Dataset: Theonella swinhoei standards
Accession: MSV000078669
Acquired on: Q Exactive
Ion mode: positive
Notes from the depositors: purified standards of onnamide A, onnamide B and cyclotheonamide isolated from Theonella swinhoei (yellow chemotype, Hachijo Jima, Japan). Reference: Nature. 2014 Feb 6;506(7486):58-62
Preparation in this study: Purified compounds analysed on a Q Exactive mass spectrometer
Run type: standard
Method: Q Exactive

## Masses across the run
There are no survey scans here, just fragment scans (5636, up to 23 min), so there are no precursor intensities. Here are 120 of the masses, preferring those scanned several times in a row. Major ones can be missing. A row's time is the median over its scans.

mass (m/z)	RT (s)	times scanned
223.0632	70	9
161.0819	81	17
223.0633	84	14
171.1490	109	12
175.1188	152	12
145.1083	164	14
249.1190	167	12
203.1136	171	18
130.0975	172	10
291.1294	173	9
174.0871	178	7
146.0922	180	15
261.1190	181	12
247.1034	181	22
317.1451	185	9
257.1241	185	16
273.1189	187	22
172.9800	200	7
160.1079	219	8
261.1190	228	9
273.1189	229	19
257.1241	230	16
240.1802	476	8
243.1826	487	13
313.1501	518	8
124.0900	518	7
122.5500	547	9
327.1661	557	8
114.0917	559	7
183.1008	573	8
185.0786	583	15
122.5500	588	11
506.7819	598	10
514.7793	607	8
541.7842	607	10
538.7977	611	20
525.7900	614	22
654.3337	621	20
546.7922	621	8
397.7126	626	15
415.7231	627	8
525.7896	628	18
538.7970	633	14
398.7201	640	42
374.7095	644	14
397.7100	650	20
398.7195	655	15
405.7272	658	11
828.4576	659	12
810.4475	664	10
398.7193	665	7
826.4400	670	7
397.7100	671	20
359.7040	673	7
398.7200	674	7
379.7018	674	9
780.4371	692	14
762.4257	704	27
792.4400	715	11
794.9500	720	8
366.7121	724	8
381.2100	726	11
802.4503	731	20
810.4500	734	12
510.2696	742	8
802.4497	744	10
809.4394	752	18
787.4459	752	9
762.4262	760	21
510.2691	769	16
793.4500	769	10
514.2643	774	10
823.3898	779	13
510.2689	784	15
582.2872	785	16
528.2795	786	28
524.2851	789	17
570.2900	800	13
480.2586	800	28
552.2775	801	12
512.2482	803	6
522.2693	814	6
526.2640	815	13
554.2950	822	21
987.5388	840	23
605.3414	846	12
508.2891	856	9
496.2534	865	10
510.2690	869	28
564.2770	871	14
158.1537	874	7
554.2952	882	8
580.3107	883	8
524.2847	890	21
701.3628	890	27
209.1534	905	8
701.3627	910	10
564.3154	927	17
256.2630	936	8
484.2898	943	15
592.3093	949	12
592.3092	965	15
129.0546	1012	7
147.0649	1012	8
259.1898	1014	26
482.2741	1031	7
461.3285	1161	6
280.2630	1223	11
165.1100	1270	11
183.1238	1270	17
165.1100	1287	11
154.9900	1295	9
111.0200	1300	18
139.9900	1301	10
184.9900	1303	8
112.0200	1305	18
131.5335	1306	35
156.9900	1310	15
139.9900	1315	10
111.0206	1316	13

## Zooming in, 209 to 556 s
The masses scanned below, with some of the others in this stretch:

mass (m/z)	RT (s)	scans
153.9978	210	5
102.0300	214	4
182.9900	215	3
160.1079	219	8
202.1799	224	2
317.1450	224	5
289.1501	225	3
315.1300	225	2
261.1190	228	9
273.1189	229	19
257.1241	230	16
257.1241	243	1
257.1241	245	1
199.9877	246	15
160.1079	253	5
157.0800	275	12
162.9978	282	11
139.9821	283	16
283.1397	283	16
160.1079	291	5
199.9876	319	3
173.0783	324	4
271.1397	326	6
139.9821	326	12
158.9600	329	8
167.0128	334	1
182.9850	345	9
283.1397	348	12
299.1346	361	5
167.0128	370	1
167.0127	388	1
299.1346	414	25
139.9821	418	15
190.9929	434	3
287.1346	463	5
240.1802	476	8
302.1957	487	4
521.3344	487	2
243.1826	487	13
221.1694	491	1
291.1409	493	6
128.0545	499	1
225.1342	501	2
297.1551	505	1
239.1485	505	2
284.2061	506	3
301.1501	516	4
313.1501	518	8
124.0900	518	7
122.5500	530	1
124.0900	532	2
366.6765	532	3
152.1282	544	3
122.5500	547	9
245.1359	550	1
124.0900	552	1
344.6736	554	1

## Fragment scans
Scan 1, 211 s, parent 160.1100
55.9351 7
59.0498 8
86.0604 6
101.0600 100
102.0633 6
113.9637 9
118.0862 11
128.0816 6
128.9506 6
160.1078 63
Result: By mass alone: 118.0862 C5H12NO2+, 101.0600 C5H9O2+, 86.0604 C4H8NO+, 59.0498 C3H7O+. Formula: undetermined. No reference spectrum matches.

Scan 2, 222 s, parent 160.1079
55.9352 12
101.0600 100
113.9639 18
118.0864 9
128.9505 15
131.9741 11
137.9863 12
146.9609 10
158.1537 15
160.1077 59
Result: Likely formula C6H13N3O2 ([M+H]+, ion C6H14N3O2+). Likely class: Carboxylic acids and derivatives.
Peaks:
160.1077 C6H14N3O2+ (precursor)
118.0864 C5H12NO2+ loss of CH2N2
101.0600 C5H9O2+ loss of CH5N3
Candidates for C6H13N3O2 [M+H]+, with the chance of each:
10% Guanidinobutyric acid methyl ester, COC(=O)CCCNC(=N)N
90% other

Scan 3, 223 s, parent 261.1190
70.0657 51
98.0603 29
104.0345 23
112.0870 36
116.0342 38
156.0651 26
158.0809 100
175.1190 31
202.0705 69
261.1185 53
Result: Neutral losses: C3H2O3 to 175.1190. By mass alone: 116.0342 C4H6NO3+, 112.0870 C5H10N3+, 104.0345 C3H6NO3+, 98.0603 C5H8NO+, 70.0657 C4H8N+. Often a marker: 70.0657 (proline immonium); isomers are possible. Formula: undetermined. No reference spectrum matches.

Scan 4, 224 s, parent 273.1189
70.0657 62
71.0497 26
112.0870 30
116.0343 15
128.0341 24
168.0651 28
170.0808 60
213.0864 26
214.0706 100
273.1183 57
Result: By mass alone: 128.0341 C5H6NO3+, 116.0343 C4H6NO3+, 112.0870 C5H10N3+, 71.0497 C4H7O+, 70.0657 C4H8N+. Often a marker: 70.0657 (proline immonium); isomers are possible. Formula: undetermined. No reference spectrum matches.

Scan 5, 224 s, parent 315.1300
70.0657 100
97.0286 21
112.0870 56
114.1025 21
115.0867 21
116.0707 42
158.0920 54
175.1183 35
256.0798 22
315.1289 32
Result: Likely formula C12H18N4O6 ([M+H]+, ion C12H19N4O6+). Likely class: Carboxylic acids and derivatives.
Peaks:
315.1289 C12H19N4O6+ (precursor)
256.0798 C9H12N4O5+•
158.0920 C6H12N3O2+ loss of C6H7NO4
116.0707 C5H10NO2+ loss of C7H9N3O4
115.0867 C5H11N2O+
114.1025 C5H12N3+
112.0870 C5H10N3+
97.0286 C5H5O2+
70.0657 C4H8N+

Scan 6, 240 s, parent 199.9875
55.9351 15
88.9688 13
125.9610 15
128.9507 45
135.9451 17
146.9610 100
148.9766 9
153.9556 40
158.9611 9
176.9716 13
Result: Likely inorganic or metal-containing ion.

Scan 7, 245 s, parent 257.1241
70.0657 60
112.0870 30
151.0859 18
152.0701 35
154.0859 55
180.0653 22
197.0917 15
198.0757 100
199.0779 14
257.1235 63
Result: By mass alone: 112.0870 C5H10N3+, 70.0657 C4H8N+. Often a marker: 70.0657 (proline immonium); isomers are possible. Formula: undetermined. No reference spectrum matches.

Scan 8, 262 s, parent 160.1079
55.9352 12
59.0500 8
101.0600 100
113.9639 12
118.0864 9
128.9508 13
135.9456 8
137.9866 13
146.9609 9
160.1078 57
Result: Likely formula C6H13N3O2 ([M+H]+, ion C6H14N3O2+). Likely class: Carboxylic acids and derivatives.
Peaks:
160.1078 C6H14N3O2+ (precursor)
118.0864 C5H12NO2+ loss of CH2N2
101.0600 C5H9O2+ loss of CH5N3
59.0500 C3H7O+ loss of C3H7N3O
Candidates for C6H13N3O2 [M+H]+, with the chance of each:
14% Guanidinobutyric acid methyl ester, COC(=O)CCCNC(=N)N
86% other

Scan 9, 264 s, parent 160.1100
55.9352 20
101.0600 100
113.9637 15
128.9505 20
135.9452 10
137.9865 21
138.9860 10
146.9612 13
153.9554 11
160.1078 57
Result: By mass alone: 101.0600 C5H9O2+. Formula: undetermined. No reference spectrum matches.

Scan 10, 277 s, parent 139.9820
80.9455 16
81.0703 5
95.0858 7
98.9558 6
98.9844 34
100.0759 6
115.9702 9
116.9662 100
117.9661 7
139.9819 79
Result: Formula: undetermined. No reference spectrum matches.

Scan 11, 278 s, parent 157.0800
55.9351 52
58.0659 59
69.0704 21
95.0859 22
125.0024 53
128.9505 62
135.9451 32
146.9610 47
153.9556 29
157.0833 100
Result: By mass alone: 95.0859 C7H11+, 69.0704 C5H9+, 58.0659 C3H8N+. Formula: undetermined. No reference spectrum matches.

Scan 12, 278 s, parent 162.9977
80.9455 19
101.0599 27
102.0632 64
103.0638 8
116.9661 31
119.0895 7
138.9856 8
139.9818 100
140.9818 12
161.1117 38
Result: Likely inorganic or metal-containing ion. A better scan would help confirm this.

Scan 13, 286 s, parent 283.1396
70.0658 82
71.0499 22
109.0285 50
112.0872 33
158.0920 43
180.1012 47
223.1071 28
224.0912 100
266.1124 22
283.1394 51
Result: Likely formula C12H18N4O4 ([M+H]+, ion C12H19N4O4+). Likely class: Carboxylic acids and derivatives.
Peaks:
283.1394 C12H19N4O4+ (precursor)
224.0912 C9H12N4O3+•
180.1012 C8H12N4O+•
158.0920 C6H12N3O2+ loss of C6H7NO2
112.0872 C5H10N3+ loss of C7H9NO4
109.0285 C6H5O2+ loss of C6H14N4O2
71.0499 C4H7O+
70.0658 C4H8N+
Candidates for C12H18N4O4 [M+H]+, with the chance of each:
7% N=C(N)NCCCC(NC(=O)Cc1ccco1)C(=O)O (in silico)
3% N=C(N)NCCCC(NC(=O)C=CC=CC=O)C(=O)O (in silico)
90% other

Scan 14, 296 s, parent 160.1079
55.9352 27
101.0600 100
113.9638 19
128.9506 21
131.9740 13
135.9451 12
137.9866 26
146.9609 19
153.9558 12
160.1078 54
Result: Likely formula C6H13N3O2 ([M+H]+, ion C6H14N3O2+).

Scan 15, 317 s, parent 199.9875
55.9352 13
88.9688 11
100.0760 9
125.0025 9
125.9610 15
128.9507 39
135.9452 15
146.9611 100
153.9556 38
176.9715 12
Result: Likely inorganic or metal-containing ion.

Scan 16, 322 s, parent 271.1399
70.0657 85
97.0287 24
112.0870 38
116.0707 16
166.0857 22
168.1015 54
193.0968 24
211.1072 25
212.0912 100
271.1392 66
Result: Likely formula C11H18N4O4 ([M+H]+, ion C11H19N4O4+). Likely class: Carboxylic acids and derivatives.
Peaks:
271.1392 C11H19N4O4+ (precursor)
212.0912 C8H12N4O3+•
193.0968 C10H13N2O2+ loss of CH6N2O2
168.1015 C9H14NO2+ loss of C2H5N3O2
116.0707 C5H10NO2+ loss of C6H9N3O2
112.0870 C5H10N3+ loss of C6H9NO4
97.0287 C5H5O2+ loss of C6H14N4O2
70.0657 C4H8N+

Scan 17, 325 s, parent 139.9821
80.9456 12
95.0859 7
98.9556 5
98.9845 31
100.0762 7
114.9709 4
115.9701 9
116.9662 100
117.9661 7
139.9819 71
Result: Formula: undetermined. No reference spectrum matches.

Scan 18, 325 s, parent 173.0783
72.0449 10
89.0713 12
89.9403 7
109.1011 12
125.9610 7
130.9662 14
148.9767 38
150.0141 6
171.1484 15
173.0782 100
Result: Tentative composition C6H14NaO4+. This spectrum alone may not be enough to confirm it.

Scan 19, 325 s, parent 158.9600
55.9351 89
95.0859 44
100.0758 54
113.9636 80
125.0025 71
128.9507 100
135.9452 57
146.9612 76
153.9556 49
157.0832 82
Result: Neutral losses: CH2O to 128.9507. Formula: undetermined. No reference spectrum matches.

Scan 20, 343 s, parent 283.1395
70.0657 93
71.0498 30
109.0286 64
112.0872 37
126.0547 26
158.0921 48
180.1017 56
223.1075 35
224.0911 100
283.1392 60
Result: Likely formula C12H18N4O4 ([M+H]+, ion C12H19N4O4+). Likely class: Carboxylic acids and derivatives.
Peaks:
283.1392 C12H19N4O4+ (precursor)
224.0911 C9H12N4O3+•
223.1075 C11H15N2O3+ loss of CH4N2O
180.1017 C10H14NO2+ loss of C2H5N3O2
158.0921 C6H12N3O2+ loss of C6H7NO2
126.0547 C6H8NO2+ loss of C6H11N3O2
112.0872 C5H10N3+ loss of C7H9NO4
109.0286 C6H5O2+ loss of C6H14N4O2
71.0498 C4H7O+
70.0657 C4H8N+
Candidates for C12H18N4O4 [M+H]+, with the chance of each:
7% N=C(N)NCCCC(NC(=O)Cc1ccco1)C(=O)O (in silico)
3% N=C(N)NCCCC(NC(=O)C=CC=CC=O)C(=O)O (in silico)
90% other

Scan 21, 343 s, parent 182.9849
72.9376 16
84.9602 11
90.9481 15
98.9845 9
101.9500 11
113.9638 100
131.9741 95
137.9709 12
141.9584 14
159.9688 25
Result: Likely inorganic or metal-containing ion.

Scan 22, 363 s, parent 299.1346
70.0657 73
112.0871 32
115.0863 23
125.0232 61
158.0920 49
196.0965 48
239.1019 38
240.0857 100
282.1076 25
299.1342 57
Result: Likely formula C12H18N4O5 ([M+H]+, ion C12H19N4O5+). Likely class: Carboxylic acids and derivatives.
Peaks:
299.1342 C12H19N4O5+ (precursor)
240.0857 C9H12N4O4+•
196.0965 C10H14NO3+ loss of C2H5N3O2
158.0920 C6H12N3O2+ loss of C6H7NO3
125.0232 C6H5O3+ loss of C6H14N4O2
115.0863 C5H11N2O+ loss of C7H8N2O4
112.0871 C5H10N3+ loss of C7H9NO5
70.0657 C4H8N+

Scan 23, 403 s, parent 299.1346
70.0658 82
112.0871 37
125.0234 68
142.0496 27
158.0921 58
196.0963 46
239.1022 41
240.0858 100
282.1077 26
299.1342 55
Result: Likely formula C12H18N4O5 ([M+H]+, ion C12H19N4O5+). Likely class: Carboxylic acids and derivatives.
Peaks:
299.1342 C12H19N4O5+ (precursor)
240.0858 C9H12N4O4+•
239.1022 C11H15N2O4+ loss of CH4N2O
196.0963 C8H12N4O2+•
158.0921 C6H12N3O2+ loss of C6H7NO3
142.0496 C6H8NO3+ loss of C6H11N3O2
125.0234 C6H5O3+ loss of C6H14N4O2
112.0871 C5H10N3+ loss of C7H9NO5
70.0658 C4H8N+

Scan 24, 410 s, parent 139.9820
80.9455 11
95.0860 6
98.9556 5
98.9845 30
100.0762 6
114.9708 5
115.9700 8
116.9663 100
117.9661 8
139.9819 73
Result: Formula: undetermined. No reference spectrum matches.

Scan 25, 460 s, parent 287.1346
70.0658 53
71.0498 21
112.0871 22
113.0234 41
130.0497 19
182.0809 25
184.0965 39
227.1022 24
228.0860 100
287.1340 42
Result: Likely formula C11H18N4O5 ([M+H]+, ion C11H19N4O5+). Likely class: Carboxylic acids and derivatives.
Peaks:
287.1340 C11H19N4O5+ (precursor)
228.0860 C8H12N4O4+•
227.1022 C10H15N2O4+ loss of CH4N2O
184.0965 C9H14NO3+ loss of C2H5N3O2
182.0809 C9H12NO3+ loss of C2H7N3O2
130.0497 C5H8NO3+ loss of C6H11N3O2
113.0234 C5H5O3+ loss of C6H14N4O2
112.0871 C5H10N3+ loss of C6H9NO5
71.0498 C4H7O+
70.0658 C4H8N+

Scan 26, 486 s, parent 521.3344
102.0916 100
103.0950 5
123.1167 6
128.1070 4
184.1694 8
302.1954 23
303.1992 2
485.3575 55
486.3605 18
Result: By mass alone: 123.1167 C9H15+, 102.0916 C5H12NO+. Formula: undetermined. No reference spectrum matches.

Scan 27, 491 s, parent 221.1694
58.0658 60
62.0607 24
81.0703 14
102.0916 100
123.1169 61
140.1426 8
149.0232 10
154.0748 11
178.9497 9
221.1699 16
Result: By mass alone: 102.0916 C5H12NO+, 62.0607 C2H8NO+, 58.0658 C3H8N+. Formula: undetermined. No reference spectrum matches.

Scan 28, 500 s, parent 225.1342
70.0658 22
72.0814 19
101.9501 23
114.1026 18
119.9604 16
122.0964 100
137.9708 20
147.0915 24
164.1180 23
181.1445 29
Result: Ion formula C10H17N4O2+; adduct and structure open.
Peaks:
181.1445 C9H17N4+ loss of CO2
164.1180 C9H14N3+ loss of CH3NO2
147.0915 C9H11N2+ loss of CH6N2O2
122.0964 C8H12N+ loss of C2H5N3O2
114.1026 C5H12N3+ loss of C5H5NO2
72.0814 C4H10N+ loss of C6H7N3O2
70.0658 C4H8N+ loss of C6H9N3O2

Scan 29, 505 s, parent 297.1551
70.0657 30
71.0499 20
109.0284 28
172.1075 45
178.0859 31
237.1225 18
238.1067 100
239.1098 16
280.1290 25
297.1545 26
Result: Tentative composition C13H21N4O4+.
Peaks:
297.1545 C13H21N4O4+ (precursor)
280.1290 C13H18N3O4+ loss of NH3
238.1067 C10H14N4O3+•
178.0859 C10H12NO2+ loss of C3H9N3O2
109.0284 C6H5O2+ loss of C7H16N4O2
71.0499 C4H7O+
70.0657 C4H8N+

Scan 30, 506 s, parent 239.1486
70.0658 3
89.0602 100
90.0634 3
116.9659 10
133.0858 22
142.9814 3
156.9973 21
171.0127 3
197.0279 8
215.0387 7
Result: Tentative composition C10H23O6+. Possibly formed in the source.
Peaks:
133.0858 C6H13O3+ loss of C4H10O3
89.0602 C4H9O2+ loss of C6H14O4

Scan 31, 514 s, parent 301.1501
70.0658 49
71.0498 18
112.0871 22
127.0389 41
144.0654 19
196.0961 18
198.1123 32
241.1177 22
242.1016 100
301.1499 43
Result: Likely formula C12H20N4O5 ([M+H]+, ion C12H21N4O5+). Likely class: Carboxylic acids and derivatives.
Peaks:
301.1499 C12H21N4O5+ (precursor)
242.1016 C9H14N4O4+•
198.1123 C10H16NO3+ loss of C2H5N3O2
196.0961 C8H12N4O2+•
144.0654 C6H10NO3+ loss of C6H11N3O2
127.0389 C6H7O3+ loss of C6H14N4O2
112.0871 C5H10N3+ loss of C7H11NO5
71.0498 C4H7O+
70.0658 C4H8N+
Candidates for C12H20N4O5 [M+H]+, with the chance of each:
14% CCOC(=O)C=CC(=O)NC(CCCNC(=N)N)C(=O)O (in silico)
86% other

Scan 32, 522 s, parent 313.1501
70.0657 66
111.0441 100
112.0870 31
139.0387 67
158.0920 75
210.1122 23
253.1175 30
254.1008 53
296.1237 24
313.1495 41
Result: Likely formula C13H20N4O5 ([M+H]+, ion C13H21N4O5+). Likely class: Carboxylic acids and derivatives.
Peaks:
313.1495 C13H21N4O5+ (precursor)
296.1237 C13H18N3O5+ loss of NH3
254.1008 C10H14N4O4+•
210.1122 C11H16NO3+ loss of C2H5N3O2
158.0920 C6H12N3O2+ loss of C7H9NO3
139.0387 C7H7O3+ loss of C6H14N4O2
112.0870 C5H10N3+
111.0441 C6H7O2+
70.0657 C4H8N+

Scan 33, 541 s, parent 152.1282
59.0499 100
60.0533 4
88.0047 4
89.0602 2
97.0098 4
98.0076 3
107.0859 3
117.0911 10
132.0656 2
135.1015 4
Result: Likely formula C6H14O3 ([M+NH4]+, ion C6H18NO3+). Likely class: Organooxygen compounds.
Peaks:
135.1015 C6H15O3+ loss of NH3
117.0911 C6H13O2+ loss of H2O + NH3
59.0499 C3H7O+

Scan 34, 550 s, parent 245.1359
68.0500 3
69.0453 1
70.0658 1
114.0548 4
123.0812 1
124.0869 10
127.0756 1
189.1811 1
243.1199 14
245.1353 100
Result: By mass alone: 124.0869 C6H10N3+, 68.0500 C4H6N+. Formula: undetermined. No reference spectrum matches.

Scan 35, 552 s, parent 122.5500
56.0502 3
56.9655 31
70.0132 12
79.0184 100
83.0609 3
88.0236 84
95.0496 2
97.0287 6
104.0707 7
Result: Formula: undetermined. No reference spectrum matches.

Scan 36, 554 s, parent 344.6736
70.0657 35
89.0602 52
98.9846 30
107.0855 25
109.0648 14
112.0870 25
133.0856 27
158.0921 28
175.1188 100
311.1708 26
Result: By mass alone: 112.0870 C5H10N3+, 107.0855 C8H11+, 89.0602 C4H9O2+, 70.0657 C4H8N+. Often a marker: 89.0602 (polyethylene glycol unit), 70.0657 (proline immonium); isomers are possible. Formula: undetermined. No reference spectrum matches.

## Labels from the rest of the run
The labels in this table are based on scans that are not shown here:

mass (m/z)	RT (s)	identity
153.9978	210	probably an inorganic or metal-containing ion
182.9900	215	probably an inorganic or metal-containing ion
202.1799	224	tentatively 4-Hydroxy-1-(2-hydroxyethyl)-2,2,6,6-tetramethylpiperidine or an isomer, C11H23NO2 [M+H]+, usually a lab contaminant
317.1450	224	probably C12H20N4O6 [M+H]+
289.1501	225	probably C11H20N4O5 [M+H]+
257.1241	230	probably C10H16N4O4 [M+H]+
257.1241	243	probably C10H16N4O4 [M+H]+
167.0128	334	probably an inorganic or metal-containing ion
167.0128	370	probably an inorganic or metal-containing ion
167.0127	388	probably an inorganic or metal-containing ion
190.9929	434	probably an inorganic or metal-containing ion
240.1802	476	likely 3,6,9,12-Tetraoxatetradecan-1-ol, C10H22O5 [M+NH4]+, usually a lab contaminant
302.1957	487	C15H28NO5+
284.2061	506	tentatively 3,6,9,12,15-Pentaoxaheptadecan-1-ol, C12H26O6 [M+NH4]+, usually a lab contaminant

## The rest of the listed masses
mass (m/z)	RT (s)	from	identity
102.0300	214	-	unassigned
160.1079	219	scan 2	probably C6H13N3O2 [M+H]+
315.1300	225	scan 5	probably C12H18N4O6 [M+H]+
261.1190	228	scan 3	unassigned
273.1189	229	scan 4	unassigned
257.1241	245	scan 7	unassigned
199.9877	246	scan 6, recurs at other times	probably an inorganic or metal-containing ion (perhaps background, or a peak's tail)
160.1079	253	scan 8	probably C6H13N3O2 [M+H]+
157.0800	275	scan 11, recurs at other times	unassigned (perhaps background, or a peak's tail)
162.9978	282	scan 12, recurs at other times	probably an inorganic or metal-containing ion (perhaps background, or a peak's tail)
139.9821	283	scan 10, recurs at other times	unassigned (perhaps background, or a peak's tail)
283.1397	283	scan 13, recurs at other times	probably C12H18N4O4 [M+H]+ (perhaps background, or a peak's tail)
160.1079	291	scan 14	probably C6H13N3O2 [M+H]+
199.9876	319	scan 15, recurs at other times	probably an inorganic or metal-containing ion (perhaps background, or a peak's tail)
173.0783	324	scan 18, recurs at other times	tentatively C6H14NaO4+ (perhaps background, or a peak's tail)
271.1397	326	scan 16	probably C11H18N4O4 [M+H]+
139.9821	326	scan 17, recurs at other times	unassigned (perhaps background, or a peak's tail)
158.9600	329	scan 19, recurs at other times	unassigned (perhaps background, or a peak's tail)
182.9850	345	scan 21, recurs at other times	probably an inorganic or metal-containing ion (perhaps background, or a peak's tail)
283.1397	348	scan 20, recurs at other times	probably C12H18N4O4 [M+H]+ (perhaps background, or a peak's tail)
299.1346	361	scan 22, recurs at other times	probably C12H18N4O5 [M+H]+ (perhaps background, or a peak's tail)
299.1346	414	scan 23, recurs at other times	probably C12H18N4O5 [M+H]+ (perhaps background, or a peak's tail)
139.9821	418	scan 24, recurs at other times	unassigned (perhaps background, or a peak's tail)
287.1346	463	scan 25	probably C11H18N4O5 [M+H]+
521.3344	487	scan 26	unassigned
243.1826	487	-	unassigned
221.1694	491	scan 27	unassigned
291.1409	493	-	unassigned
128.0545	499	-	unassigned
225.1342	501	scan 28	C10H17N4O2+
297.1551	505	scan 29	tentatively C13H21N4O4+
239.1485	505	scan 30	tentatively C10H23O6+
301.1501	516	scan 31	probably C12H20N4O5 [M+H]+
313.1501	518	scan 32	probably C13H20N4O5 [M+H]+
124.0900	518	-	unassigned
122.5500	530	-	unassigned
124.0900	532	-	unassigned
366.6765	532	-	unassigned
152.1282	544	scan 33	probably C6H14O3 [M+NH4]+
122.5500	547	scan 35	unassigned
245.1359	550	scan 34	unassigned
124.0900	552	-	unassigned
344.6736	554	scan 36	unassigned